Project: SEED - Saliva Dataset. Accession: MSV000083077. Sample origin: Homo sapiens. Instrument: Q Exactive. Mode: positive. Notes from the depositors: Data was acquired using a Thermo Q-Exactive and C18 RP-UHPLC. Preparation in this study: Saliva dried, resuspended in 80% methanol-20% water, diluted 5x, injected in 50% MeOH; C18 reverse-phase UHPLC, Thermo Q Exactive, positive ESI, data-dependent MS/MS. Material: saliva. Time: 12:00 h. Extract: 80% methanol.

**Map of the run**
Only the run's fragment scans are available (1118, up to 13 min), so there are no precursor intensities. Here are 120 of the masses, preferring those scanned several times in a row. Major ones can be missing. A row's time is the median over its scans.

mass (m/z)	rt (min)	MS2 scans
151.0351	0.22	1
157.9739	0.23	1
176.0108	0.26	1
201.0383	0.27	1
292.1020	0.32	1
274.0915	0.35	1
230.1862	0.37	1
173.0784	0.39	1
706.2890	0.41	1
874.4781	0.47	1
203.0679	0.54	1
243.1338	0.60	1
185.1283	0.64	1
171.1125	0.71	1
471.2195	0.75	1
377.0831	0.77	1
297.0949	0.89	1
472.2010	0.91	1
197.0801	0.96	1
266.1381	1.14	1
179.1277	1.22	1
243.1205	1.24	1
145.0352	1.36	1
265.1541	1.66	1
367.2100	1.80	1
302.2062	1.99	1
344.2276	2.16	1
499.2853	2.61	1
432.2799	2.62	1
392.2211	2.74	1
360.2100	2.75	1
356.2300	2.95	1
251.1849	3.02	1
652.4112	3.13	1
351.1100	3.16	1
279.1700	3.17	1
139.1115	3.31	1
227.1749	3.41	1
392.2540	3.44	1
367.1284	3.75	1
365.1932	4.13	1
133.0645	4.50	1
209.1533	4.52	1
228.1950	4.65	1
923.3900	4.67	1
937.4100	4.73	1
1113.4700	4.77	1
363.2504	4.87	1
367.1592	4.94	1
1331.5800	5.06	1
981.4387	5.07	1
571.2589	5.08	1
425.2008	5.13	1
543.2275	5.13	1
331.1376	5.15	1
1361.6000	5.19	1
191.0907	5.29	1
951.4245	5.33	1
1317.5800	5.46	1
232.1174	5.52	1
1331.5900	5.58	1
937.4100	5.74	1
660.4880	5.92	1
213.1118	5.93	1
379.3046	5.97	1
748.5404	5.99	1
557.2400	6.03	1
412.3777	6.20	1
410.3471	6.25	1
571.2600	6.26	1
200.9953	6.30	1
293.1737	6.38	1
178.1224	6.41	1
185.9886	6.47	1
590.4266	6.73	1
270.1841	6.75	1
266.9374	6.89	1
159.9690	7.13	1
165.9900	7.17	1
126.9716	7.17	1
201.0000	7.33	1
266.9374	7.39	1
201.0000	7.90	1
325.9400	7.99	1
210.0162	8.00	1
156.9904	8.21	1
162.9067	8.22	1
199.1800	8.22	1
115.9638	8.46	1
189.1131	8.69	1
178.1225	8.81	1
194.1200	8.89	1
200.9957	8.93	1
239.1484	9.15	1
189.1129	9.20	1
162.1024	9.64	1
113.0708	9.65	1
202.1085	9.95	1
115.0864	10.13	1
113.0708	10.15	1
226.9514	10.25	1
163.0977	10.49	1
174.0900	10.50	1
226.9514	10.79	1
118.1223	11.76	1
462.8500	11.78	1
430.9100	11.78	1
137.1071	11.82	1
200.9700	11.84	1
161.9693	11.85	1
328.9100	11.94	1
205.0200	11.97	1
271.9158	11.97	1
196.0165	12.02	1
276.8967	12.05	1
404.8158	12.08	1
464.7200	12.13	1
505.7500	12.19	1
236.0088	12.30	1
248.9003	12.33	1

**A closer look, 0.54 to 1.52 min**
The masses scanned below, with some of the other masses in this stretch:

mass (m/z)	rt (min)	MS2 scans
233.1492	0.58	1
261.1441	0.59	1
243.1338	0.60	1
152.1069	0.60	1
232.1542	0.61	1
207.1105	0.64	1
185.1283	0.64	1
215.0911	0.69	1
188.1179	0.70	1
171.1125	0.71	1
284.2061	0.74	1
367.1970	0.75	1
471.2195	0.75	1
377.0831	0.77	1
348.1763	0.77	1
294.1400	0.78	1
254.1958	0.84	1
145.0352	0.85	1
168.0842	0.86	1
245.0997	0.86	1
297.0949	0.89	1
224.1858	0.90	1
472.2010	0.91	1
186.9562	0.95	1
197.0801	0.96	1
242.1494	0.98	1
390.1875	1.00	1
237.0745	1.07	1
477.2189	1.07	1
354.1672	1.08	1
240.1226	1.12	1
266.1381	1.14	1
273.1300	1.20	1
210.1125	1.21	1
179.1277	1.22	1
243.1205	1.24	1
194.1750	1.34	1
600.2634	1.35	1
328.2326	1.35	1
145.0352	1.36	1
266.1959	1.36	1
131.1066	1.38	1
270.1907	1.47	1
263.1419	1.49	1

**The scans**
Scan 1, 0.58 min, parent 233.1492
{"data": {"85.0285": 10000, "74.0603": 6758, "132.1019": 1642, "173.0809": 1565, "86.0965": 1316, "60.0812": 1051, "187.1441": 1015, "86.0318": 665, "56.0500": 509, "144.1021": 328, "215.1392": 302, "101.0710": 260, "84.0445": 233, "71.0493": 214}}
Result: Ion C10H21N2O4+, likely [M+H]+ of C10H20N2O4; structure open. Confidence 1.00.
Peak formulas, by exact mass: m/z 187.1441 C9H19N2O2+ loss of CH2O2 | m/z 173.0809 C8H13O4+ loss of C2H8N2 | m/z 132.1019 C6H14NO2+ | m/z 86.0965 C5H12N+ | m/z 85.0285 C4H5O2+ | m/z 74.0603 C3H8NO+ | m/z 60.0812 C3H10N+ | m/z 56.0500 C3H6N+

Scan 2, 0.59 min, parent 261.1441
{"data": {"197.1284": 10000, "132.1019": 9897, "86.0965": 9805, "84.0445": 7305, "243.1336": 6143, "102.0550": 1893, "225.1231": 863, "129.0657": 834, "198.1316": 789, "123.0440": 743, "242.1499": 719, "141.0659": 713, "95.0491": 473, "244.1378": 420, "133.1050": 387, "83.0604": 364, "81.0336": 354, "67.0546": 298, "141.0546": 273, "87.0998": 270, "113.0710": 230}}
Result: Ion C11H21N2O5+, likely [M+H]+ of C11H20N2O5; structure open. Confidence 0.98.
Ranked candidates for C11H20N2O5 [M+H]+: glutamylisoleucine, CCC(C)C(NC(=O)C(N)CCC(=O)O)C(=O)O, p=0.43 | Glu-Leu, CC(C)CC(NC(=O)C(N)CCC(=O)O)C(=O)O, p=0.03 | gamma-Glu-Ile, CCC(C)C(NC(=O)CCC(N)C(=O)O)C(=O)O, p=0.03 | something else, p=0.51
Peak formulas, by exact mass: m/z 243.1336 C11H19N2O4+ loss of H2O | m/z 225.1231 C11H17N2O3+ loss of 2 H2O | m/z 197.1284 C10H17N2O2+ loss of CH2O2 + H2O | m/z 141.0659 C6H9N2O2+ | m/z 132.1019 C6H14NO2+ | m/z 129.0657 C5H9N2O2+ | m/z 123.0440 C7H7O2+ | m/z 102.0550 C4H8NO2+ | m/z 95.0491 C6H7O+ | m/z 86.0965 C5H12N+ | m/z 84.0445 C4H6NO+

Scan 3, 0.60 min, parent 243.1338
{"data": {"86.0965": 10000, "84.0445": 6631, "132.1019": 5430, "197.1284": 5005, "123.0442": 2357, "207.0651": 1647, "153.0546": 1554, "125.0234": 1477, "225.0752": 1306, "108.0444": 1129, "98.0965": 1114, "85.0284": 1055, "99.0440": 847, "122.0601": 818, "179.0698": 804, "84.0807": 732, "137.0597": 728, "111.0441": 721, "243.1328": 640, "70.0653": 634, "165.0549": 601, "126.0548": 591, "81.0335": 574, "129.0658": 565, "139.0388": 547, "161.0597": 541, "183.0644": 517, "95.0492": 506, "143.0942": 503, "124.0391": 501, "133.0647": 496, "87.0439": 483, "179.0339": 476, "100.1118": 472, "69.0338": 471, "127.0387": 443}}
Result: Comes out with scan 2, and the two masses fit one molecule, C11H20N2O5, as [M+H]+ there and [M+H-H2O]+ here. That would make the ion C11H19N2O4+.
Peak formulas, by exact mass: m/z 243.1328 C11H19N2O4+ precursor | m/z 197.1284 C10H17N2O2+ loss of CH2O2 | m/z 183.0644 C9H11O4+ loss of C2H8N2 | m/z 179.0698 C10H11O3+ | m/z 165.0549 C9H9O3+ | m/z 161.0597 C10H9O2+ | m/z 153.0546 C8H9O3+ loss of C3H10N2O | m/z 139.0388 C7H7O3+ | m/z 137.0597 C8H9O2+ | m/z 133.0647 C9H9O+ | m/z 132.1019 C6H14NO2+ | m/z 129.0658 C5H9N2O2+ | m/z 127.0387 C6H7O3+ | m/z 126.0548 C6H8NO2+ | m/z 125.0234 C6H5O3+ | m/z 124.0391 C6H6NO2+ | m/z 123.0442 C7H7O2+ | m/z 122.0601 C7H8NO+ | m/z 111.0441 C6H7O2+ | m/z 108.0444 C6H6NO+ | m/z 100.1118 C6H14N+ | m/z 99.0440 C5H7O2+ | m/z 98.0965 C6H12N+ | m/z 95.0492 C6H7O+ | m/z 87.0439 C4H7O2+ | m/z 86.0965 C5H12N+ | m/z 85.0284 C4H5O2+ | m/z 84.0807 C5H10N+ | m/z 84.0445 C4H6NO+ | m/z 81.0335 C5H5O+ | m/z 70.0653 C4H8N+ | m/z 69.0338 C4H5O+

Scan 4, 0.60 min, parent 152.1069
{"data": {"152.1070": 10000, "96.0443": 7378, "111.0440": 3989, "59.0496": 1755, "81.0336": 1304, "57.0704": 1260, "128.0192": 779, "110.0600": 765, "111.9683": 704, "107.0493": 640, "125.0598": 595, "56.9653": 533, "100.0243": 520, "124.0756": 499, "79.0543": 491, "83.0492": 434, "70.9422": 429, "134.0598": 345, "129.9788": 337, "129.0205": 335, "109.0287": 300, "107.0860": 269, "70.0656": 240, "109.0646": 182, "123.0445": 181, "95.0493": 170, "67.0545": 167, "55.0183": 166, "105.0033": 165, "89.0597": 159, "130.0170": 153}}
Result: Ion C9H14NO+, likely [M+H]+ of C9H13NO; structure open. Confidence 0.82.
Peak formulas, by exact mass: m/z 152.1070 C9H14NO+ precursor | m/z 124.0756 C7H10NO+ loss of C2H4 | m/z 110.0600 C6H8NO+ loss of C3H6 | m/z 107.0493 C7H7O+ loss of C2H7N | m/z 96.0443 C5H6NO+ loss of C4H8 | m/z 83.0492 C5H7O+ loss of C4H7N | m/z 81.0336 C5H5O+ loss of C4H9N | m/z 79.0543 C6H7+ loss of C3H7NO | m/z 59.0496 C3H7O+ loss of C6H7N | m/z 57.0704 C4H9+ loss of C5H5NO

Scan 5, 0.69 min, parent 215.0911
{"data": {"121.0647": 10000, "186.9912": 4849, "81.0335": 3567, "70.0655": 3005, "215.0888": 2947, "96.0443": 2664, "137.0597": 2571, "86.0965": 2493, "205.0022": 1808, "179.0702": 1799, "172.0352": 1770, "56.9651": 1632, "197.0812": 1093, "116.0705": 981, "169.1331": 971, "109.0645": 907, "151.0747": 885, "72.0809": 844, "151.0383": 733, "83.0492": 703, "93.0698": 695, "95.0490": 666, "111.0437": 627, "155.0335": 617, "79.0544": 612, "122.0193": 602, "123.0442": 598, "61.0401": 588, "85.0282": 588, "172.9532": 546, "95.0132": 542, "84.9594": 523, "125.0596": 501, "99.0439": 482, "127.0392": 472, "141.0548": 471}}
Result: Neutral losses: H2O to 197.0812, 2 H2O to 179.0702. By mass alone: 125.0596 C7H9O2+, 123.0442 C7H7O2+, 121.0647 C8H9O+, 96.0443 C5H6NO+, 95.0490 C6H7O+, 95.0132 C5H3O2+, 93.0698 C7H9+, 85.0282 C4H5O2+, 83.0492 C5H7O+, 81.0335 C5H5O+, 79.0544 C6H7+, 72.0809 C4H10N+, 70.0655 C4H8N+.

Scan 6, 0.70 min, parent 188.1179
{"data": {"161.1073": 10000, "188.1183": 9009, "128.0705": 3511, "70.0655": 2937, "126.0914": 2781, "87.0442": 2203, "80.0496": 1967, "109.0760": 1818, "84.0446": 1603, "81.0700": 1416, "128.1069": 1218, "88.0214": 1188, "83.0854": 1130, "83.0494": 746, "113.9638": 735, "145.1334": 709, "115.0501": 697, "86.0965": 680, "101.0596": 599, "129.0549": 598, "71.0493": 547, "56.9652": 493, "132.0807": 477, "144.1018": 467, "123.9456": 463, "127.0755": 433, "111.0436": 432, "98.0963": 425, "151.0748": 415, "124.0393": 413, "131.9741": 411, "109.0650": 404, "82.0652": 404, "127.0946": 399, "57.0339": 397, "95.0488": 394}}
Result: Ion C11H14N3+, likely [M+H]+ of C11H13N3; structure open. Confidence 0.77.
Ranked candidates for C11H13N3 [M+H]+: 2-methyl-1-pyrazin-2-ylcyclopentane-1-carbonitrile, CC1CCCC1(C#N)c1cnccn1, p=0.14 | 1-methyl-5-pyridin-3-ylpyrrolidine-2-carbonitrile, CN1C(C#N)CCC1c1cccnc1, p=0.13 | 2-pyridin-4-ylpiperidine-2-carbonitrile, N#CC1(c2ccncc2)CCCCN1, p=0.08 | something else, p=0.65
Peak formulas, by exact mass: m/z 188.1183 C11H14N3+ precursor | m/z 161.1073 C10H13N2+ loss of HCN | m/z 132.0807 C9H10N+ loss of C2H4N2 | m/z 109.0760 C6H9N2+ loss of C5H5N | m/z 83.0854 C6H11+ | m/z 82.0652 C5H8N+ | m/z 81.0700 C6H9+ | m/z 80.0496 C5H6N+ | m/z 70.0655 C4H8N+

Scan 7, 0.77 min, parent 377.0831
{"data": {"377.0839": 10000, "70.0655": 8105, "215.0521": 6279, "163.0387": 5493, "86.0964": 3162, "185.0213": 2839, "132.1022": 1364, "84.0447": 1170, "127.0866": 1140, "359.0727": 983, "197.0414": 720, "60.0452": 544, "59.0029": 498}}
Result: Neutral losses: H2O to 359.0727. Formula candidates: C17H18ClN4O2S+ 0.66; C14H13N6O7+ 0.22. Top candidate: [M+H]+ of C17H17ClN4O2S. Under C17H18ClN4O2S+: assigned product ions: 359.0727 C17H16ClN4OS+, 215.0521 C13H11OS+, 197.0414 C13H9S+, 163.0387 C4H8ClN4O+, 127.0866 C6H11N2O+, 86.0964 C5H12N+, 84.0447 C4H6NO+, 70.0655 C4H8N+, 60.0452 C2H6NO+.

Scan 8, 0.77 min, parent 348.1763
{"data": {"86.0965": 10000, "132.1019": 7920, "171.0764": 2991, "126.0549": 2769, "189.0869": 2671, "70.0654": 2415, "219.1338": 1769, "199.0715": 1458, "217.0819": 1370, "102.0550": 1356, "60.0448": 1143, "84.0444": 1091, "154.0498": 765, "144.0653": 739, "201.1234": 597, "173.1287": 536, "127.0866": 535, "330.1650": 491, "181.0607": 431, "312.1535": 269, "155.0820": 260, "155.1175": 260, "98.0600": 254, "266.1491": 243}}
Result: Tentatively Ser-Glu-Ile, CCC(C)C(NC(=O)C(CCC(=O)O)NC(=O)C(N)CO)C(=O)O or a related isomer (C14H25N3O7, [M+H]+). Confidence 0.51.
Ranked candidates for C14H25N3O7 [M+H]+: Ser-Glu-Ile, CCC(C)C(NC(=O)C(CCC(=O)O)NC(=O)C(N)CO)C(=O)O, p=0.12 | Ser-Glu-Leu, CC(C)CC(NC(=O)C(CCC(=O)O)NC(=O)C(N)CO)C(=O)O, p=0.12 | something else, p=0.76
Peak formulas, by exact mass: m/z 330.1650 C14H24N3O6+ loss of H2O | m/z 219.1338 C9H19N2O4+ | m/z 217.0819 C8H13N2O5+ | m/z 201.1234 C9H17N2O3+ | m/z 199.0715 C8H11N2O4+ | m/z 189.0869 C7H13N2O4+ | m/z 181.0607 C8H9N2O3+ | m/z 173.1287 C8H17N2O2+ | m/z 171.0764 C7H11N2O3+ | m/z 154.0498 C7H8NO3+ | m/z 144.0653 C6H10NO3+ | m/z 132.1019 C6H14NO2+ | m/z 127.0866 C6H11N2O+ | m/z 126.0549 C6H8NO2+ | m/z 102.0550 C4H8NO2+ | m/z 86.0965 C5H12N+ | m/z 84.0444 C4H6NO+ | m/z 70.0654 C4H8N+ | m/z 60.0448 C2H6NO+

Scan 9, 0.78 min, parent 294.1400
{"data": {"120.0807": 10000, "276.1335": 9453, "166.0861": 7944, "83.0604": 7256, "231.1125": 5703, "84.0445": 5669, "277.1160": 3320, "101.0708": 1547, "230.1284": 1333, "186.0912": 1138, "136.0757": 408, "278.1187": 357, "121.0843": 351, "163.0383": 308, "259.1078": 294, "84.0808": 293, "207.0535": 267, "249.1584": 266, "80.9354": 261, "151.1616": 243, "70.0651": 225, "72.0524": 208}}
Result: By mass alone: 101.0708 C4H9N2O+, 84.0445 C4H6NO+, 83.0604 C4H7N2+.

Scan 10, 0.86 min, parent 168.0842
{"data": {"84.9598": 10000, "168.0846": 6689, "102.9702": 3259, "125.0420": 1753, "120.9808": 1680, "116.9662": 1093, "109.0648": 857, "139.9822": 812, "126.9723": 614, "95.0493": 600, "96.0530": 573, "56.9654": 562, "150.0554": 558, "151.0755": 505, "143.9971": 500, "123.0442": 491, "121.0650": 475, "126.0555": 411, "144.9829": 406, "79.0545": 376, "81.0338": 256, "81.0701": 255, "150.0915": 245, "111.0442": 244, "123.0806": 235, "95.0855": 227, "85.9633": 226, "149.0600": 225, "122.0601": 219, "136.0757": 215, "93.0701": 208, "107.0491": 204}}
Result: No confident match or formula.

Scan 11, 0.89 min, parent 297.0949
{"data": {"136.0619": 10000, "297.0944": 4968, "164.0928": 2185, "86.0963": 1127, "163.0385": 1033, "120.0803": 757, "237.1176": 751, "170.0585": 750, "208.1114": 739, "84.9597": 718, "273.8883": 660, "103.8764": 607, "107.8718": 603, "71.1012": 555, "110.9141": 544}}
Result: By mass alone: 164.0928 C7H10N5+, 136.0619 C5H6N5+, 120.0803 C8H10N+, 86.0963 C5H12N+.

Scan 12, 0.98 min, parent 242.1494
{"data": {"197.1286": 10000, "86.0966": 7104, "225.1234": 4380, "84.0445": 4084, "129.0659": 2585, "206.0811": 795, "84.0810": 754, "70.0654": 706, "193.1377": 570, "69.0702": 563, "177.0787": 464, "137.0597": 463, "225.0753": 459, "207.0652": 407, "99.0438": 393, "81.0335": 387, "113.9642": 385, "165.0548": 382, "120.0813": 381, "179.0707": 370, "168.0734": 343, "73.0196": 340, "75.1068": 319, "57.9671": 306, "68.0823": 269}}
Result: Tentatively CC(C)CC1NC(=O)C(CCC(N)=O)NC1=O or a related isomer (C11H19N3O3, [M+H]+). Confidence 0.61. Class: Carboxylic acids and derivatives.
Peak formulas, by exact mass: m/z 225.1234 C11H17N2O3+ loss of NH3 | m/z 197.1286 C10H17N2O2+ loss of CH3NO | m/z 137.0597 C8H9O2+ | m/z 129.0659 C5H9N2O2+ | m/z 86.0966 C5H12N+ | m/z 84.0810 C5H10N+ | m/z 84.0445 C4H6NO+ | m/z 70.0654 C4H8N+ | m/z 69.0702 C5H9+

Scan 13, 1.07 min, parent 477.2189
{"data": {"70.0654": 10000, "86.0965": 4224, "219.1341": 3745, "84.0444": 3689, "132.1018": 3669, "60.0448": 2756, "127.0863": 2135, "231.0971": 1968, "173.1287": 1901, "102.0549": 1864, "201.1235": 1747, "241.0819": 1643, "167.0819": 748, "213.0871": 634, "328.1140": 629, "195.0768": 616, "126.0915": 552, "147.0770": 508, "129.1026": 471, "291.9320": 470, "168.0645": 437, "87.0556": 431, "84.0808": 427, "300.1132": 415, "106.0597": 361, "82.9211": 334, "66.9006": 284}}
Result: Ion C19H33N4O10+, likely [M+H]+ of C19H32N4O10; structure open. Confidence 0.96.
Peak formulas, by exact mass: m/z 328.1140 C13H18N3O7+ | m/z 241.0819 C10H13N2O5+ | m/z 231.0971 C9H15N2O5+ | m/z 219.1341 C9H19N2O4+ | m/z 213.0871 C9H13N2O4+ | m/z 201.1235 C9H17N2O3+ | m/z 195.0768 C9H11N2O3+ | m/z 173.1287 C8H17N2O2+ | m/z 167.0819 C8H11N2O2+ | m/z 147.0770 C5H11N2O3+ | m/z 132.1018 C6H14NO2+ | m/z 129.1026 C6H13N2O+ | m/z 127.0863 C6H11N2O+ | m/z 126.0915 C7H12NO+ | m/z 102.0549 C4H8NO2+ | m/z 87.0556 C3H7N2O+ | m/z 86.0965 C5H12N+ | m/z 84.0808 C5H10N+ | m/z 84.0444 C4H6NO+ | m/z 70.0654 C4H8N+ | m/z 60.0448 C2H6NO+

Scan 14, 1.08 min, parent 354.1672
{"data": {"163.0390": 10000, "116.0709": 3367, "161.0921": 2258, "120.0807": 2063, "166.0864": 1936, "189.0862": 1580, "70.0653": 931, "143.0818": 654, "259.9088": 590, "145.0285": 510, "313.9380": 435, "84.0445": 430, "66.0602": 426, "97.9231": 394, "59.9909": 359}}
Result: Ion C16H29KNO5+, likely [M+K]+ of C16H29NO5; structure open. Another ion of the same compound would help confirm this. Confidence 0.77.
Peak formulas, by exact mass: m/z 166.0864 C9H12NO2+ | m/z 163.0390 C9H7O3+ | m/z 145.0285 C9H5O2+ | m/z 120.0807 C8H10N+ | m/z 116.0709 C5H10NO2+ | m/z 84.0445 C4H6NO+ | m/z 70.0653 C4H8N+

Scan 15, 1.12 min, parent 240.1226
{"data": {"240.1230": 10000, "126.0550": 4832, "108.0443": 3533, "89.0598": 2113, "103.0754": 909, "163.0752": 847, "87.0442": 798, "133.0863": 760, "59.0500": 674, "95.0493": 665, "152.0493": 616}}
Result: Ion formula C12H18NO4+; adduct and structure open. Confidence 0.99.
Peak formulas, by exact mass: m/z 240.1230 C12H18NO4+ precursor | m/z 163.0752 C10H11O2+ loss of C2H7NO2 | m/z 152.0493 C11H6N+ | m/z 133.0863 C6H13O3+ | m/z 126.0550 C6H8NO2+ | m/z 108.0443 C6H6NO+ | m/z 103.0754 C5H11O2+ | m/z 95.0493 C6H7O+ | m/z 89.0598 C4H9O2+ | m/z 87.0442 C4H7O2+ | m/z 59.0500 C3H7O+

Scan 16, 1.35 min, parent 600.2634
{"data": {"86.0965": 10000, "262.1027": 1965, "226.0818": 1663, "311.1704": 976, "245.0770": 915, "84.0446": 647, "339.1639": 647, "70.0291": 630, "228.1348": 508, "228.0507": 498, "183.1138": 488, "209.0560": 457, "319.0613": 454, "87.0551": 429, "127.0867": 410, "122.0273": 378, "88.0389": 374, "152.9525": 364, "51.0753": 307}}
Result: Ion C24H38N7O11+, likely [M+H]+ of C24H37N7O11; structure open. Confidence 0.93.
Peak formulas, by exact mass: m/z 339.1639 C14H27O9+ | m/z 262.1027 C9H16N3O6+ | m/z 228.1348 C10H18N3O3+ | m/z 226.0818 C9H12N3O4+ | m/z 209.0560 C9H9N2O4+ | m/z 127.0867 C6H11N2O+ | m/z 87.0551 C3H7N2O+ | m/z 86.0965 C5H12N+ | m/z 84.0446 C4H6NO+ | m/z 70.0291 C3H4NO+

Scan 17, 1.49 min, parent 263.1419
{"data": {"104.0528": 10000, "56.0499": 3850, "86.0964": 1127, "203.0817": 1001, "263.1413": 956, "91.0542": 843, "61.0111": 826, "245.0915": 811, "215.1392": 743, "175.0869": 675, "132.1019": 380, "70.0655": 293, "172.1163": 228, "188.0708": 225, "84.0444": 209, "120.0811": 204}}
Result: Ion C11H23N2O3S+, likely [M+H]+ of C11H22N2O3S; structure open. Confidence 0.98. Class: Carboxylic acids and derivatives.
Peak formulas, by exact mass: m/z 263.1413 C11H23N2O3S+ precursor | m/z 215.1392 C10H19N2O3+ loss of CH4S | m/z 104.0528 C4H10NS+ | m/z 91.0542 C7H7+ | m/z 86.0964 C5H12N+ | m/z 61.0111 C2H5S+ | m/z 56.0499 C3H6N+

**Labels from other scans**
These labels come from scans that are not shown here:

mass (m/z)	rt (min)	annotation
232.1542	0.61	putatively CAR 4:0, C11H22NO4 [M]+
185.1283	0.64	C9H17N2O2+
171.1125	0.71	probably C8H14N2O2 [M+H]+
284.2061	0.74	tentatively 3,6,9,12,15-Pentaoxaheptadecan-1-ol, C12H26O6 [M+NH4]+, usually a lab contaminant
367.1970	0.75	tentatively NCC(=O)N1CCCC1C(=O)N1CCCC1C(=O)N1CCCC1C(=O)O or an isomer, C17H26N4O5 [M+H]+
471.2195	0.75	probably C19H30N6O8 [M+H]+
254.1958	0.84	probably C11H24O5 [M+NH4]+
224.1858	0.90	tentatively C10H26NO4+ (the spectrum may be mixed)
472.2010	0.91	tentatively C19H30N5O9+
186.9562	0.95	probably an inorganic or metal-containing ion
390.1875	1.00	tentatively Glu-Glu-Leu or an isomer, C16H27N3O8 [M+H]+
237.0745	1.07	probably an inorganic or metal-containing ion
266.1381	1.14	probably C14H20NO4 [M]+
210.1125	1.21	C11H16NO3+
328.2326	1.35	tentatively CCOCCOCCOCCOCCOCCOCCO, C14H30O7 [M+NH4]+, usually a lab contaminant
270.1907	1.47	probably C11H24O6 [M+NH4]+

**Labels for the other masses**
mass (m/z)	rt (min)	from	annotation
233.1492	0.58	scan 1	probably C10H20N2O4 [M+H]+
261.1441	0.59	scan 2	probably C11H20N2O5 [M+H]+
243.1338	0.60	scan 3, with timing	probably [M+H-H2O]+ of the molecule that gives 261.1441 (C11H20N2O5)
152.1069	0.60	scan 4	probably C9H13NO [M+H]+
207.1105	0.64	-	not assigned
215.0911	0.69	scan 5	not assigned
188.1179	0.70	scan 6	probably C11H13N3 [M+H]+
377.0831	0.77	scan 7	not assigned
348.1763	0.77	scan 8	tentatively Ser-Glu-Ile or an isomer, C14H25N3O7 [M+H]+
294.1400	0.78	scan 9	not assigned
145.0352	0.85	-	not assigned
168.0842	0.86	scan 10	not assigned
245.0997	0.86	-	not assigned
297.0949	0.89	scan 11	not assigned
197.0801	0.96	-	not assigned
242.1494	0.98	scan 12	tentatively CC(C)CC1NC(=O)C(CCC(N)=O)NC1=O or an isomer, C11H19N3O3 [M+H]+
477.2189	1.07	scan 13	probably C19H32N4O10 [M+H]+
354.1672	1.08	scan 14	probably C16H29NO5 [M+K]+
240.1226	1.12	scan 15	C12H18NO4+
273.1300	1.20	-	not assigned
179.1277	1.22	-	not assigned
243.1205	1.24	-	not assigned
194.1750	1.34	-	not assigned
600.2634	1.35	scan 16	probably C24H37N7O11 [M+H]+
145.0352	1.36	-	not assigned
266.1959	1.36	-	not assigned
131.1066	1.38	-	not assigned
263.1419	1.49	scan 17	probably C11H22N2O3S [M+H]+

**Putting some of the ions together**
- At 0.59 min, 2 masses probably come from one molecule, C11H20N2O5: 261.1441 [M+H]+ and 243.1338 [M+H-H2O]+.